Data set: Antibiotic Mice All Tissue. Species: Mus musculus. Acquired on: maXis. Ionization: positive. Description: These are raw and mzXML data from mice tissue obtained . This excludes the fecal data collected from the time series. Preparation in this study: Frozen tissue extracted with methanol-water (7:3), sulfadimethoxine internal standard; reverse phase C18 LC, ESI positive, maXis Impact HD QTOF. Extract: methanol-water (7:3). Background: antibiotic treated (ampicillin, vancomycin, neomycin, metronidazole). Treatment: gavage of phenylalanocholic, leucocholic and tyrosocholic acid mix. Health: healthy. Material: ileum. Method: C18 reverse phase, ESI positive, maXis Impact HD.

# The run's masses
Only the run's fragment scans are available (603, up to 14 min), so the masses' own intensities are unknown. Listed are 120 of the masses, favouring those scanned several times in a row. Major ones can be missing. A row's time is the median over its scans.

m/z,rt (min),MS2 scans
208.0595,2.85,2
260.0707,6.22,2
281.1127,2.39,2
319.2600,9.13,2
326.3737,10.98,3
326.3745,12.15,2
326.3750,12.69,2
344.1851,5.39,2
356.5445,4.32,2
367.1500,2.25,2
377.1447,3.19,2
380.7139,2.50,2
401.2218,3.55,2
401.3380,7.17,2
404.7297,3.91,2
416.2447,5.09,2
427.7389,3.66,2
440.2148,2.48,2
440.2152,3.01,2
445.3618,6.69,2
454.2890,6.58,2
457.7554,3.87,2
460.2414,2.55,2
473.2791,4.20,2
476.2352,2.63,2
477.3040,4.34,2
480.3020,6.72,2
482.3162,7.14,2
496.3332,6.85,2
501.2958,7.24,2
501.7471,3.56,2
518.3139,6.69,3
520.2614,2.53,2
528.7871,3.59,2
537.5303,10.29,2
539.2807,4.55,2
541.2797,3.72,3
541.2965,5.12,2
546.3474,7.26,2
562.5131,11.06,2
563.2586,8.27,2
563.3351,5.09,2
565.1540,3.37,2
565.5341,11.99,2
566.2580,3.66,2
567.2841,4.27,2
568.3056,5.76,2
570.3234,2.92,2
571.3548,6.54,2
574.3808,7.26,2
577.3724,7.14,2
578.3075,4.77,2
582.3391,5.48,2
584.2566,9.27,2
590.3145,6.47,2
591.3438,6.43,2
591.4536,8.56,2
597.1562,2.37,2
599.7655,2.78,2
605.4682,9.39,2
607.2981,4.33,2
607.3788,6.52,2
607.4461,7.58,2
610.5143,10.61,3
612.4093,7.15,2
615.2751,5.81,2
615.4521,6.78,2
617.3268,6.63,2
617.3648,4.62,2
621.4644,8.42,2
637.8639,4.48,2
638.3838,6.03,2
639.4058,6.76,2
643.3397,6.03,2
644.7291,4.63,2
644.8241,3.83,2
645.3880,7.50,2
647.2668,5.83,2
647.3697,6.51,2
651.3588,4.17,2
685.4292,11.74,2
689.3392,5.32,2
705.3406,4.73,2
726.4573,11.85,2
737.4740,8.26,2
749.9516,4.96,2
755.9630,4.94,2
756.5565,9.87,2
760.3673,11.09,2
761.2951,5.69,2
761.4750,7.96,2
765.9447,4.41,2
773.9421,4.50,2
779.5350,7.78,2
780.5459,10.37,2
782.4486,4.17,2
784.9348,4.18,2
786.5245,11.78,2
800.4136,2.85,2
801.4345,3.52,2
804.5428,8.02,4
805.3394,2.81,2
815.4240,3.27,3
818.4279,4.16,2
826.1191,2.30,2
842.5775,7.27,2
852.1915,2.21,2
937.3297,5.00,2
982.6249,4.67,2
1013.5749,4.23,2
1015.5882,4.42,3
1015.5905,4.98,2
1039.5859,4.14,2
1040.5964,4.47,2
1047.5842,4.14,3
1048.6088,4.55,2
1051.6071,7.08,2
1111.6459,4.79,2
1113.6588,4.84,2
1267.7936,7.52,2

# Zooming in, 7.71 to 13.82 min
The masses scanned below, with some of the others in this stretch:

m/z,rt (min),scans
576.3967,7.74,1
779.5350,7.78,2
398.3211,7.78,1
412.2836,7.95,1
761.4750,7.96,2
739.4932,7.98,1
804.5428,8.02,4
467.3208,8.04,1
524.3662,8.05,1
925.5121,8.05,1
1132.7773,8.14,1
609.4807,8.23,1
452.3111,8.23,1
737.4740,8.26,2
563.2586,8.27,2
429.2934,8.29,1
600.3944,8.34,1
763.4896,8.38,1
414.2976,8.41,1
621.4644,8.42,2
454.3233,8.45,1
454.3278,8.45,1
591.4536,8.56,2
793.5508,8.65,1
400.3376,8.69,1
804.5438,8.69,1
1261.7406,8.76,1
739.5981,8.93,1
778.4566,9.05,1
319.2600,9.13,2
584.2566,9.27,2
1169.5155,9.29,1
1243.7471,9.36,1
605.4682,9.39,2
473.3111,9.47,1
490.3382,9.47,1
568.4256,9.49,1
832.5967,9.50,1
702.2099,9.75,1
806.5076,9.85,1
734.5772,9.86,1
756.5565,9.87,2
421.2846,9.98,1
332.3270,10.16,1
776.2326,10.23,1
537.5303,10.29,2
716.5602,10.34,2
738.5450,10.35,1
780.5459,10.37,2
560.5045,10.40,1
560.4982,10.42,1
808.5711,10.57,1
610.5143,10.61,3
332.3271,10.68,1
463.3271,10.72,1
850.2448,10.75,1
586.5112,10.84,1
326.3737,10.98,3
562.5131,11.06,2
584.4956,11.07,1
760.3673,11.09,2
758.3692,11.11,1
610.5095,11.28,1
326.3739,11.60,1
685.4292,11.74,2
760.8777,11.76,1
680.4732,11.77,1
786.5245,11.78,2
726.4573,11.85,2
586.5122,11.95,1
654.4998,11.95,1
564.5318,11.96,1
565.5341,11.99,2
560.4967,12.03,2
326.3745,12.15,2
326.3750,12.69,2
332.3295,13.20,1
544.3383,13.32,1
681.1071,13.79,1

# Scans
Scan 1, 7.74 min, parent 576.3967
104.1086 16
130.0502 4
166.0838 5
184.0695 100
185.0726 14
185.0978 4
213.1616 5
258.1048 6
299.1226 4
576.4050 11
Best ion formula, uncertain: C30H59NO7P+.

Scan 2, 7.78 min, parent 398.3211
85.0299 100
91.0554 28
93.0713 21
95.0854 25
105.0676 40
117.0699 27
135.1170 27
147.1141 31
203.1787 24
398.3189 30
Fragments with one fitting formula: 135.1170 C10H15+, 117.0699 C9H9+, 95.0854 C7H11+. No confident formula. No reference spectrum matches.

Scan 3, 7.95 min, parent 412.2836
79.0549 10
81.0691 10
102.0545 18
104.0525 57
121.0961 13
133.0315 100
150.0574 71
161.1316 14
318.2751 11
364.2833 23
Tentatively the lipid FA 18:2 amide of methionine (C23H41NO3S, [M+H]+). Estimated probability 0.59.
Assigned peaks:
79.0549 C6H7+
81.0691 C6H9+
102.0545 C4H8NO2+
104.0525 C4H10NS+
133.0315 C5H9O2S+
150.0574 C5H12NO2S+
161.1316 C12H17+
364.2833 C22H38NO3+ (CH4S lost)

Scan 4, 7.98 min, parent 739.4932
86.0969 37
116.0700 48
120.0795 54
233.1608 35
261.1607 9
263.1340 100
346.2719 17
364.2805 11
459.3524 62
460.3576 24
C42H67N4O7+; most likely C42H66N4O7 as [M+H]+. No structure assigned. Estimated probability 0.97. Class: Carboxylic acids and derivatives.
Assigned peaks:
86.0969 C5H12N+
116.0700 C5H10NO2+
120.0795 C8H10N+
233.1608 C9H21N4O3+
261.1607 C15H21N2O2+
263.1340 C9H19N4O5+
364.2805 C17H38N3O5+
459.3524 C23H47N4O5+

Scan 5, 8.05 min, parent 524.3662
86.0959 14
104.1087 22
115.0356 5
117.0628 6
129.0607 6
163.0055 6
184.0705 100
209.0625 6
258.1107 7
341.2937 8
Best ion formula, uncertain: C26H55NO7P+. This scan alone may not settle the call.

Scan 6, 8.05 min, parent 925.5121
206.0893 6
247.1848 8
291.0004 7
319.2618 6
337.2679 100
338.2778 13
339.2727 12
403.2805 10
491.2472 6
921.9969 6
Best ion formula, uncertain: C45H83O15P2+. This scan alone may not settle the call.

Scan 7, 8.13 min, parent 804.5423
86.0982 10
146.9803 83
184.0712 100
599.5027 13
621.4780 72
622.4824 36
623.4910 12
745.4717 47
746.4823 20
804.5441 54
The ion is C44H80NNaO8P+. Estimated probability 0.98. Class: Glycerophospholipids.
Assigned peaks:
146.9803 C2H5NaO4P+
745.4717 C41H71NaO8P+ (C3H9N lost)
746.4823 C41H72NaO8P+•
804.5441 C44H80NNaO8P+ precursor

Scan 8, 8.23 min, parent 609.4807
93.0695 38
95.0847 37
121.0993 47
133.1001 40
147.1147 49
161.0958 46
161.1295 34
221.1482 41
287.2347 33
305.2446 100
The ion is C40H65O4+. Some main peaks are unassigned, so the spectrum may be mixed.

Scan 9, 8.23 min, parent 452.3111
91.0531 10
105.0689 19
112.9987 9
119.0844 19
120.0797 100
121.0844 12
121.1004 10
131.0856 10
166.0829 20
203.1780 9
C29H42NO3+; most likely C29H41NO3 as [M+H]+. No structure assigned. Estimated probability 0.91. Class: Carboxylic acids and derivatives.
Assigned peaks:
91.0531 C7H7+
105.0689 C8H9+
119.0844 C9H11+
120.0797 C8H10N+
121.1004 C9H13+
131.0856 C10H11+
203.1780 C15H23+

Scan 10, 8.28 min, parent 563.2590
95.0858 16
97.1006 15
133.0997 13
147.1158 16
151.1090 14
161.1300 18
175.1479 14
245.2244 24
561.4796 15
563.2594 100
Fragments with one fitting formula: 97.1006 C7H13+, 95.0858 C7H11+. No confident formula. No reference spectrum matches.

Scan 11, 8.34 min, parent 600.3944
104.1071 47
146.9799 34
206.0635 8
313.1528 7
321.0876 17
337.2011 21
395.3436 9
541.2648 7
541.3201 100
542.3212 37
The ion is C30H60NNaO7P+.

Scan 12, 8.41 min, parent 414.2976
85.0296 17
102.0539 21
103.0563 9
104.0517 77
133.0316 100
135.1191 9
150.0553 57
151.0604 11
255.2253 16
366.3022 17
Fragments with one fitting formula: 102.0539 C4H8NO2+. No confident formula. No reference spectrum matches.

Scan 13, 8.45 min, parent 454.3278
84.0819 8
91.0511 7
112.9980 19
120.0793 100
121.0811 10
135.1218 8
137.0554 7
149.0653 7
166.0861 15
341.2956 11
C29H44NO3+; most likely C29H43NO3 as [M+H]+. No structure assigned. Estimated probability 0.73.
Assigned peaks:
120.0793 C8H10N+
166.0861 C9H12NO2+

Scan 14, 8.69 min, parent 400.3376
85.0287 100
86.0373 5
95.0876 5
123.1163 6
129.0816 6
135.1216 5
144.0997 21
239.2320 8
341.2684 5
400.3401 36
Fragments with one fitting formula: 123.1163 C9H15+, 85.0287 C4H5O2+. No confident formula. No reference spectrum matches.

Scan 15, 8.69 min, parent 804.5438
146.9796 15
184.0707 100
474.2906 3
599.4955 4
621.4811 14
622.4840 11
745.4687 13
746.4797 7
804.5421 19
The ion is C44H80NNaO8P+. Estimated probability 0.98. Class: Glycerophospholipids.

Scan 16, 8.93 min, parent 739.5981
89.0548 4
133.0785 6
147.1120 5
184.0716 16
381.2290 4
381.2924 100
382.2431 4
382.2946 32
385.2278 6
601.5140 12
Best ion formula, uncertain: C42H84NaO8+. This scan alone may not settle the call. Some main peaks are unassigned, so the spectrum may be mixed.

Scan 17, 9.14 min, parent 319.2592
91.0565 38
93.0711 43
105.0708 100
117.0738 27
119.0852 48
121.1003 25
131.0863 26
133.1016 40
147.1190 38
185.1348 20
Fragments with one fitting formula: 119.0852 C9H11+, 105.0708 C8H9+. No confident formula. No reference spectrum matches.

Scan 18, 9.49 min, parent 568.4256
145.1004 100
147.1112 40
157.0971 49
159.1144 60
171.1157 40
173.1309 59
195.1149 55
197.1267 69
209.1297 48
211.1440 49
Fragments with one fitting formula: 145.1004 C11H13+. No confident formula. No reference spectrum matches.

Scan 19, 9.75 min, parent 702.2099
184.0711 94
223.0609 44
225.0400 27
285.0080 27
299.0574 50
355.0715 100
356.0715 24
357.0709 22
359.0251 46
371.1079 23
Likely siloxane background ion. Estimated probability 0.95.

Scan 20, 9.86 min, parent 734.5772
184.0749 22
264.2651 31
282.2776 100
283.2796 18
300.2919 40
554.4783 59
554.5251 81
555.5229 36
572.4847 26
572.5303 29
Likely the lipid HexCer 34:0;O4 (C40H79NO10, [M+H]+). Estimated probability 0.76.
Assigned peaks:
184.0749 C12H10NO+
282.2776 C18H36NO+
554.4783 C33H64NO5+
572.4847 C33H66NO6+

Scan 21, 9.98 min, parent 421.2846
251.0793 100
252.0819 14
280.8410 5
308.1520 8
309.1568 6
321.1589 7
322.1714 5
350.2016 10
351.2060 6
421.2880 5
C27H37N2O2+; most likely C27H36N2O2 as [M+H]+. No structure assigned. This scan alone may not settle the call. Estimated probability 0.72.
Assigned peaks:
251.0793 C15H11N2O2+
309.1568 C19H21N2O2+
321.1589 C20H21N2O2+
351.2060 C22H27N2O2+ (C5H10 lost)
421.2880 C27H37N2O2+ precursor
Candidates for C27H36N2O2 [M+H]+, with the chance of each:
0.09 1-(2-ethylhexylamino)-4-(pentylamino)anthracene-9,10-dione, CCCCCNc1ccc(NCC(CC)CCCC)c2c1C(=O)c1ccccc1C2=O
0.07 CCCCCCCCNc1ccc(NCCCCC)c2c1C(=O)c1ccccc1C2=O (in silico)
0.84 not listed

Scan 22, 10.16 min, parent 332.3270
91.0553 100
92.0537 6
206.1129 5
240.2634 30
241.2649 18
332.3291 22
Losses from the precursor: C3H9NO2 to 241.2649. Fragments with one fitting formula: 91.0553 C7H7+. Possible markers: 91.0553 (benzyl or tropylium). No confident formula. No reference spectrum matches.

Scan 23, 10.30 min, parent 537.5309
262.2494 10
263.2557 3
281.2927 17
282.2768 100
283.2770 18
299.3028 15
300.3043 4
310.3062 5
C34H69N2O2+; most likely C34H68N2O2 as [M+H]+. No structure assigned. This scan alone may not settle the call. Estimated probability 0.72.
Assigned peaks:
281.2927 C18H37N2+
282.2768 C18H36NO+
299.3028 C18H39N2O+
Candidates for C34H68N2O2 [M+H]+, with the chance of each:
0.36 N-[2-(hexadecanoylamino)ethyl]hexadecanamide, CCCCCCCCCCCCCCCC(=O)NCCNC(=O)CCCCCCCCCCCCCCC
0.64 not listed

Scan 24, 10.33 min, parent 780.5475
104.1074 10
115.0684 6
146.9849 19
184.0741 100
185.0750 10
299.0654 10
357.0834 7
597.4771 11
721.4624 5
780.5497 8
C44H79NO8P+; most likely C44H78NO8P as [M+H]+. No structure assigned. Estimated probability 0.84. Class: Glycerophospholipids.
Assigned peaks:
104.1074 C5H14NO+
146.9849 C4H4O4P+
299.0654 C13H16O6P+
780.5497 C44H79NO8P+ precursor

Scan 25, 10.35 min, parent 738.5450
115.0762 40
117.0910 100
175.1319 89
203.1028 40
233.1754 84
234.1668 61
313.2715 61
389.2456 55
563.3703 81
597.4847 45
Tentatively the lipid PC O-34:5 (C42H76NO7P, [M+H]+). This scan alone may not settle the call. Estimated probability 0.67.
Assigned peaks:
115.0762 C6H11O2+
117.0910 C6H13O2+
175.1319 C9H19O3+
233.1754 C12H25O4+
313.2715 C19H37O3+
563.3703 C32H54NO5P+•

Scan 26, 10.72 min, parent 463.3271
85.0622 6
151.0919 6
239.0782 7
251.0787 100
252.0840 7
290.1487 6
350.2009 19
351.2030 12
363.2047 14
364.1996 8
Best ion formula, uncertain: C30H43N2O2+. This scan alone may not settle the call. Some main peaks are unassigned, so the spectrum may be mixed.

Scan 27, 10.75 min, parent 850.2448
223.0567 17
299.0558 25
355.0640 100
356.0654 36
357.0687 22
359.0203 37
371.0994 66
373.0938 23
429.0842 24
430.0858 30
Likely siloxane background ion. This scan alone may not settle the call. Estimated probability 0.93.

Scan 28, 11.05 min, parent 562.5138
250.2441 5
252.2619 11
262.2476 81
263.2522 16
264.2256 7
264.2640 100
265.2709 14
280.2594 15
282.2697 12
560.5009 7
Best ion formula, uncertain: C36H68NO3+. This scan alone may not settle the call. Some main peaks are unassigned, so the spectrum may be mixed.

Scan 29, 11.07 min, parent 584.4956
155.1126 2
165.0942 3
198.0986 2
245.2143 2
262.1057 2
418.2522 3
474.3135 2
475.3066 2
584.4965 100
Best ion formula, uncertain: C36H67NNaO3+. Another ion of the same compound would help confirm this.

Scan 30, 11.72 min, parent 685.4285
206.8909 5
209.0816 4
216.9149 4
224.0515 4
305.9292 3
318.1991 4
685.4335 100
Best ion formula, uncertain: C42H63NaO4P+. Another ion of the same compound would help confirm this.

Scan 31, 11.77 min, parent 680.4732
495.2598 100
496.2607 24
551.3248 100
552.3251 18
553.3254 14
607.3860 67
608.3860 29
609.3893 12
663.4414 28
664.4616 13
Best ion formula, uncertain: C42H67NO4P+. Estimated probability 0.86. Class: Organic phosphoric acids and derivatives.
Assigned peaks:
551.3248 C34H48O4P+
552.3251 C33H47NO4P+
607.3860 C38H56O4P+ (C4H11N lost)
608.3860 C37H55NO4P+ (C5H12 lost)
664.4616 C42H65O4P+•

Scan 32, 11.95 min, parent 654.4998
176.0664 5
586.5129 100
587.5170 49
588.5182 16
Likely inorganic or metal-containing ion. Estimated probability 0.80.

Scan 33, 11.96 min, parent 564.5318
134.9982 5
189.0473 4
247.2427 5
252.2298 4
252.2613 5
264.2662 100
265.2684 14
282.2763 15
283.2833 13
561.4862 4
[M+H]+ of Cer 18:1;O2/18:1, C36H69NO3 (rule-based lipid annotation).
Assigned peaks:
247.2427 C18H31+
264.2662 C18H34N+

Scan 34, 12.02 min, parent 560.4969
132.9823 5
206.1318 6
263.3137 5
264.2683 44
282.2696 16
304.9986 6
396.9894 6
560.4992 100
Likely the lipid Cer 34:1;O2 (C34H67NO3, [M+Na]+). This scan alone may not settle the call. Estimated probability 0.74.
Assigned peaks:
264.2683 C18H34N+
560.4992 C34H67NNaO3+ precursor

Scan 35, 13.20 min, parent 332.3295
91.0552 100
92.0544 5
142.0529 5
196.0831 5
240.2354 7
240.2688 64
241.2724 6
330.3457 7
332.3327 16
[M]+ of C23H42N: Benzyl-dimethyl-tetradecylammonium, CCCCCCCCCCCCCC[N+](C)(C)Cc1ccccc1, or an isomer much like it. Estimated probability 0.94. Class: Benzene and substituted derivatives.
Assigned peaks:
91.0552 C7H7+
240.2688 C16H34N+ (C7H8 lost)
332.3327 C23H42N+ precursor
Candidates for C23H42N [M]+, with the chance of each:
0.47 Benzyl-dimethyl-tetradecylammonium, CCCCCCCCCCCCCC[N+](C)(C)Cc1ccccc1
0.53 not listed

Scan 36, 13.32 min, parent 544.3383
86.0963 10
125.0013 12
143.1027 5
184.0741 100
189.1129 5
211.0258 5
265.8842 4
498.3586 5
C28H51NO7P+; most likely C28H50NO7P as [M+H]+. No structure assigned. Estimated probability 0.95. Class: Glycerophospholipids.
Assigned peaks:
86.0963 C5H12N+
189.1129 C9H17O4+

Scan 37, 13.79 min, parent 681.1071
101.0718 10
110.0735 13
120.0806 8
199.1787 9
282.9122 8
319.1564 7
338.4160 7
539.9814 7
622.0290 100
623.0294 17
Fragments with one fitting formula: 120.0806 C8H10N+, 101.0718 C4H9N2O+. No confident formula. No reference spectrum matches.

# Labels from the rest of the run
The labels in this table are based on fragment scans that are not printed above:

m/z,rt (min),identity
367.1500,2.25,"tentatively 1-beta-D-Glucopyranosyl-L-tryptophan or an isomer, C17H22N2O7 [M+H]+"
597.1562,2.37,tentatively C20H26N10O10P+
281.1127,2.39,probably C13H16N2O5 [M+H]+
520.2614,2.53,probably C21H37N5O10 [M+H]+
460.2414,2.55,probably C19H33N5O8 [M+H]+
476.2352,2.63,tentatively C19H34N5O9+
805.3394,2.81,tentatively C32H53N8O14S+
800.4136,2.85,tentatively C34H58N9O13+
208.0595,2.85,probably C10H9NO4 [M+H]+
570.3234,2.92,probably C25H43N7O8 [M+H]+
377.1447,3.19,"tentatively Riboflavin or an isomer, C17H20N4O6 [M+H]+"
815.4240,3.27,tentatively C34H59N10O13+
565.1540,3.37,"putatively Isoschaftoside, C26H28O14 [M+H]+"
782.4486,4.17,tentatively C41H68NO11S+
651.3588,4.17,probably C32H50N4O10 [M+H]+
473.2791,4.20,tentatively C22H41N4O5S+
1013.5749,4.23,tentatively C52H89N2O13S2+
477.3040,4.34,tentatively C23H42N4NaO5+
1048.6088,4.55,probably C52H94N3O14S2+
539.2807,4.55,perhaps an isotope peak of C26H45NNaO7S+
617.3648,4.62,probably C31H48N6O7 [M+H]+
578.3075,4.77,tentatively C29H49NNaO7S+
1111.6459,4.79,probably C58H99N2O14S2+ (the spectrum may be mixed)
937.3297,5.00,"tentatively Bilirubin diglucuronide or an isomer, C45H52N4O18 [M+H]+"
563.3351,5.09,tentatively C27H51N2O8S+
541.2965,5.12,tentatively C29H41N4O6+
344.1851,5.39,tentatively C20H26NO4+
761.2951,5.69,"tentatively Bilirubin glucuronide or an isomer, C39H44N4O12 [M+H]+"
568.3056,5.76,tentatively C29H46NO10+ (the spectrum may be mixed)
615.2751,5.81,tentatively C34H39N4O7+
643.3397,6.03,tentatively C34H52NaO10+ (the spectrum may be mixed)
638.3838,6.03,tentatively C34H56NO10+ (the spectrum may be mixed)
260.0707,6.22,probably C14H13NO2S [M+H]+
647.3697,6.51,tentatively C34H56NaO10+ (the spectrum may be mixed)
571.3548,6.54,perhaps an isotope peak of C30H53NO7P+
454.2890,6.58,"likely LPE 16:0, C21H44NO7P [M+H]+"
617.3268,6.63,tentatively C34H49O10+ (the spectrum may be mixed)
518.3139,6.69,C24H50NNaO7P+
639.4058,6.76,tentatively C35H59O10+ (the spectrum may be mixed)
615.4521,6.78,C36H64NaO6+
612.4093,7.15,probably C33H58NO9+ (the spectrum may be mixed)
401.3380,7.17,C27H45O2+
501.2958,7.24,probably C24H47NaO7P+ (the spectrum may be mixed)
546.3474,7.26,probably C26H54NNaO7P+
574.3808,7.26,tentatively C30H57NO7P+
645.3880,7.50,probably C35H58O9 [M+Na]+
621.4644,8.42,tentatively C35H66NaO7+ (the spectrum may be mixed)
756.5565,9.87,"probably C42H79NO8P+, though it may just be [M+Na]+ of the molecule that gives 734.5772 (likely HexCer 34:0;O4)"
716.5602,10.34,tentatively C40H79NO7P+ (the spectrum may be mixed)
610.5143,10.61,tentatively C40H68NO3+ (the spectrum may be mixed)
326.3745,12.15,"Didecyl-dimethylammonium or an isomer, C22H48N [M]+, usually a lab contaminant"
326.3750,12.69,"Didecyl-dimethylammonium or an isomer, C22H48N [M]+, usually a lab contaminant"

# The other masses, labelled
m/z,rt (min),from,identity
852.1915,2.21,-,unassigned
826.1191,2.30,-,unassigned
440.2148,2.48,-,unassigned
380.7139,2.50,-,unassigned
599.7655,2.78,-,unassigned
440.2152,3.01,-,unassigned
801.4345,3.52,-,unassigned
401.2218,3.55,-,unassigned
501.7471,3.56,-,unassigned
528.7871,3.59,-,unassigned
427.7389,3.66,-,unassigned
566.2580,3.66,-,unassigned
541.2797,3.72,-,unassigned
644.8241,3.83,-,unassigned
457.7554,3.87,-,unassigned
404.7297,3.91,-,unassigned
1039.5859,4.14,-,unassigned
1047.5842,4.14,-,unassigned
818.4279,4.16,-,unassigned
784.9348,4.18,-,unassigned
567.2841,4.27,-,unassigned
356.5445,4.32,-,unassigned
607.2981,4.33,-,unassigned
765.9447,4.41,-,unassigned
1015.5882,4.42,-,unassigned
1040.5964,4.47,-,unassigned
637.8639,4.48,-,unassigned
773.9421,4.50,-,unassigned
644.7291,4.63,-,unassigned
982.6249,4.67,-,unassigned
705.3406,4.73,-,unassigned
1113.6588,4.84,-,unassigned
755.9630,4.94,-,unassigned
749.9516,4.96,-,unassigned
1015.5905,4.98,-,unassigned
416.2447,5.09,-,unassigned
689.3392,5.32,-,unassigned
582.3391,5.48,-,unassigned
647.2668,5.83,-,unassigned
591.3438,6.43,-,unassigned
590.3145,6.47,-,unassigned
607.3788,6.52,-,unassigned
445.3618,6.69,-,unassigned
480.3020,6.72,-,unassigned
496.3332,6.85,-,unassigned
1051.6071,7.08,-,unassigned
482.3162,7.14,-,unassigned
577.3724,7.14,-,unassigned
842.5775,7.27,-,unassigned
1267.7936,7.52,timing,probably [2M+Na]+ of the molecule that gives 645.3880 (C35H58O9)
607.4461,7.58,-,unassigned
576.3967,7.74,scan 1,tentatively C30H59NO7P+
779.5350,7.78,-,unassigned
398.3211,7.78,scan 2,unassigned
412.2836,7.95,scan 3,"tentatively FA 18:2 amide of methionine, C23H41NO3S [M+H]+"
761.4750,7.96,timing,probably [M+Na]+ of the molecule that gives 739.4932 (C42H66N4O7)
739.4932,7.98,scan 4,probably C42H66N4O7 [M+H]+
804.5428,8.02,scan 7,C44H80NNaO8P+
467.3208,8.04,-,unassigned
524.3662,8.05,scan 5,tentatively C26H55NO7P+
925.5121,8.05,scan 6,tentatively C45H83O15P2+
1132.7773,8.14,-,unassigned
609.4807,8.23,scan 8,probably C40H65O4+ (the spectrum may be mixed)
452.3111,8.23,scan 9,probably C29H41NO3 [M+H]+
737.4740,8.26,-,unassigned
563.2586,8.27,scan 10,unassigned
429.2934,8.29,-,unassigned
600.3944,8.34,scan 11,probably C30H60NNaO7P+
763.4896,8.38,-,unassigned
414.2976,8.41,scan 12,unassigned
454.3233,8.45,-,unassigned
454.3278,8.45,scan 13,probably C29H43NO3 [M+H]+
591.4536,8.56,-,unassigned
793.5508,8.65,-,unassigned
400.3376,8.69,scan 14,unassigned
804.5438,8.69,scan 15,C44H80NNaO8P+
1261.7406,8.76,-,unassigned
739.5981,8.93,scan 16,tentatively C42H84NaO8+ (the spectrum may be mixed)
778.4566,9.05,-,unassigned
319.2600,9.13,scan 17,unassigned
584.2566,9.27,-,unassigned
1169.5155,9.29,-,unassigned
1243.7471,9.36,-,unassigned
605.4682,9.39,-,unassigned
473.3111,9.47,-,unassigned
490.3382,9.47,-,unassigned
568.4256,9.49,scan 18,unassigned
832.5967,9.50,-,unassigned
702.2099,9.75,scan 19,probably a siloxane background ion
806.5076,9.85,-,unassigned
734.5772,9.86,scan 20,"likely HexCer 34:0;O4, C40H79NO10 [M+H]+"
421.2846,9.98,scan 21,probably C27H36N2O2 [M+H]+
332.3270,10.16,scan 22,unassigned
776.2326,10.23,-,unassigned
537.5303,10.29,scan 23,probably C34H68N2O2 [M+H]+
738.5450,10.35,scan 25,"tentatively PC O-34:5, C42H76NO7P [M+H]+"
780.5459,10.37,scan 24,probably C44H78NO8P [M+H]+
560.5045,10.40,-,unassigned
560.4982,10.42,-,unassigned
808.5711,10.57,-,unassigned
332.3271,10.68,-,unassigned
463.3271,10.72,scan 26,tentatively C30H43N2O2+ (the spectrum may be mixed)
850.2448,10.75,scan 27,probably a siloxane background ion
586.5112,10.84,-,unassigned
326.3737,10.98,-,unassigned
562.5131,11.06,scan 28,tentatively C36H68NO3+ (the spectrum may be mixed)
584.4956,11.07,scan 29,tentatively C36H67NNaO3+
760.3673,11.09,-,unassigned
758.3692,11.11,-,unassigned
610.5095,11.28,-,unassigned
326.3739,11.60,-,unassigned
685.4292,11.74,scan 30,tentatively C42H63NaO4P+
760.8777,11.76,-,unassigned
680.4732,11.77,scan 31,tentatively C42H67NO4P+
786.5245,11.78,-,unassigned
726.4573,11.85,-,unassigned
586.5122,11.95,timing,probably [M+Na]+ of the molecule that gives 564.5318 (Cer 18:1;O2/18:1)
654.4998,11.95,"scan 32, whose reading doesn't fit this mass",unassigned
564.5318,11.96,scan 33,"Cer 18:1;O2/18:1, C36H69NO3 [M+H]+"
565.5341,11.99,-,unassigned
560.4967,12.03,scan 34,"likely Cer 34:1;O2, C34H67NO3 [M+Na]+"
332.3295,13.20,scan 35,"Benzyl-dimethyl-tetradecylammonium or an isomer, C23H42N [M]+, usually a lab contaminant"
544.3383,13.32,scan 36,probably C28H50NO7P [M+H]+
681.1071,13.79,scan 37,unassigned

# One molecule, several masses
- At 7.50 min, 2 masses probably come from one molecule, C35H58O9: 645.3880 [M+Na]+ and 1267.7936 [2M+Na]+.
- At 7.98 min, 2 masses probably come from one molecule, C42H66N4O7: 739.4932 [M+H]+ and 761.4750 [M+Na]+.
- At 11.96 min, 2 masses probably come from one molecule, Cer 18:1;O2/18:1 (C36H69NO3): 564.5318 [M+H]+ and 586.5122 [M+Na]+.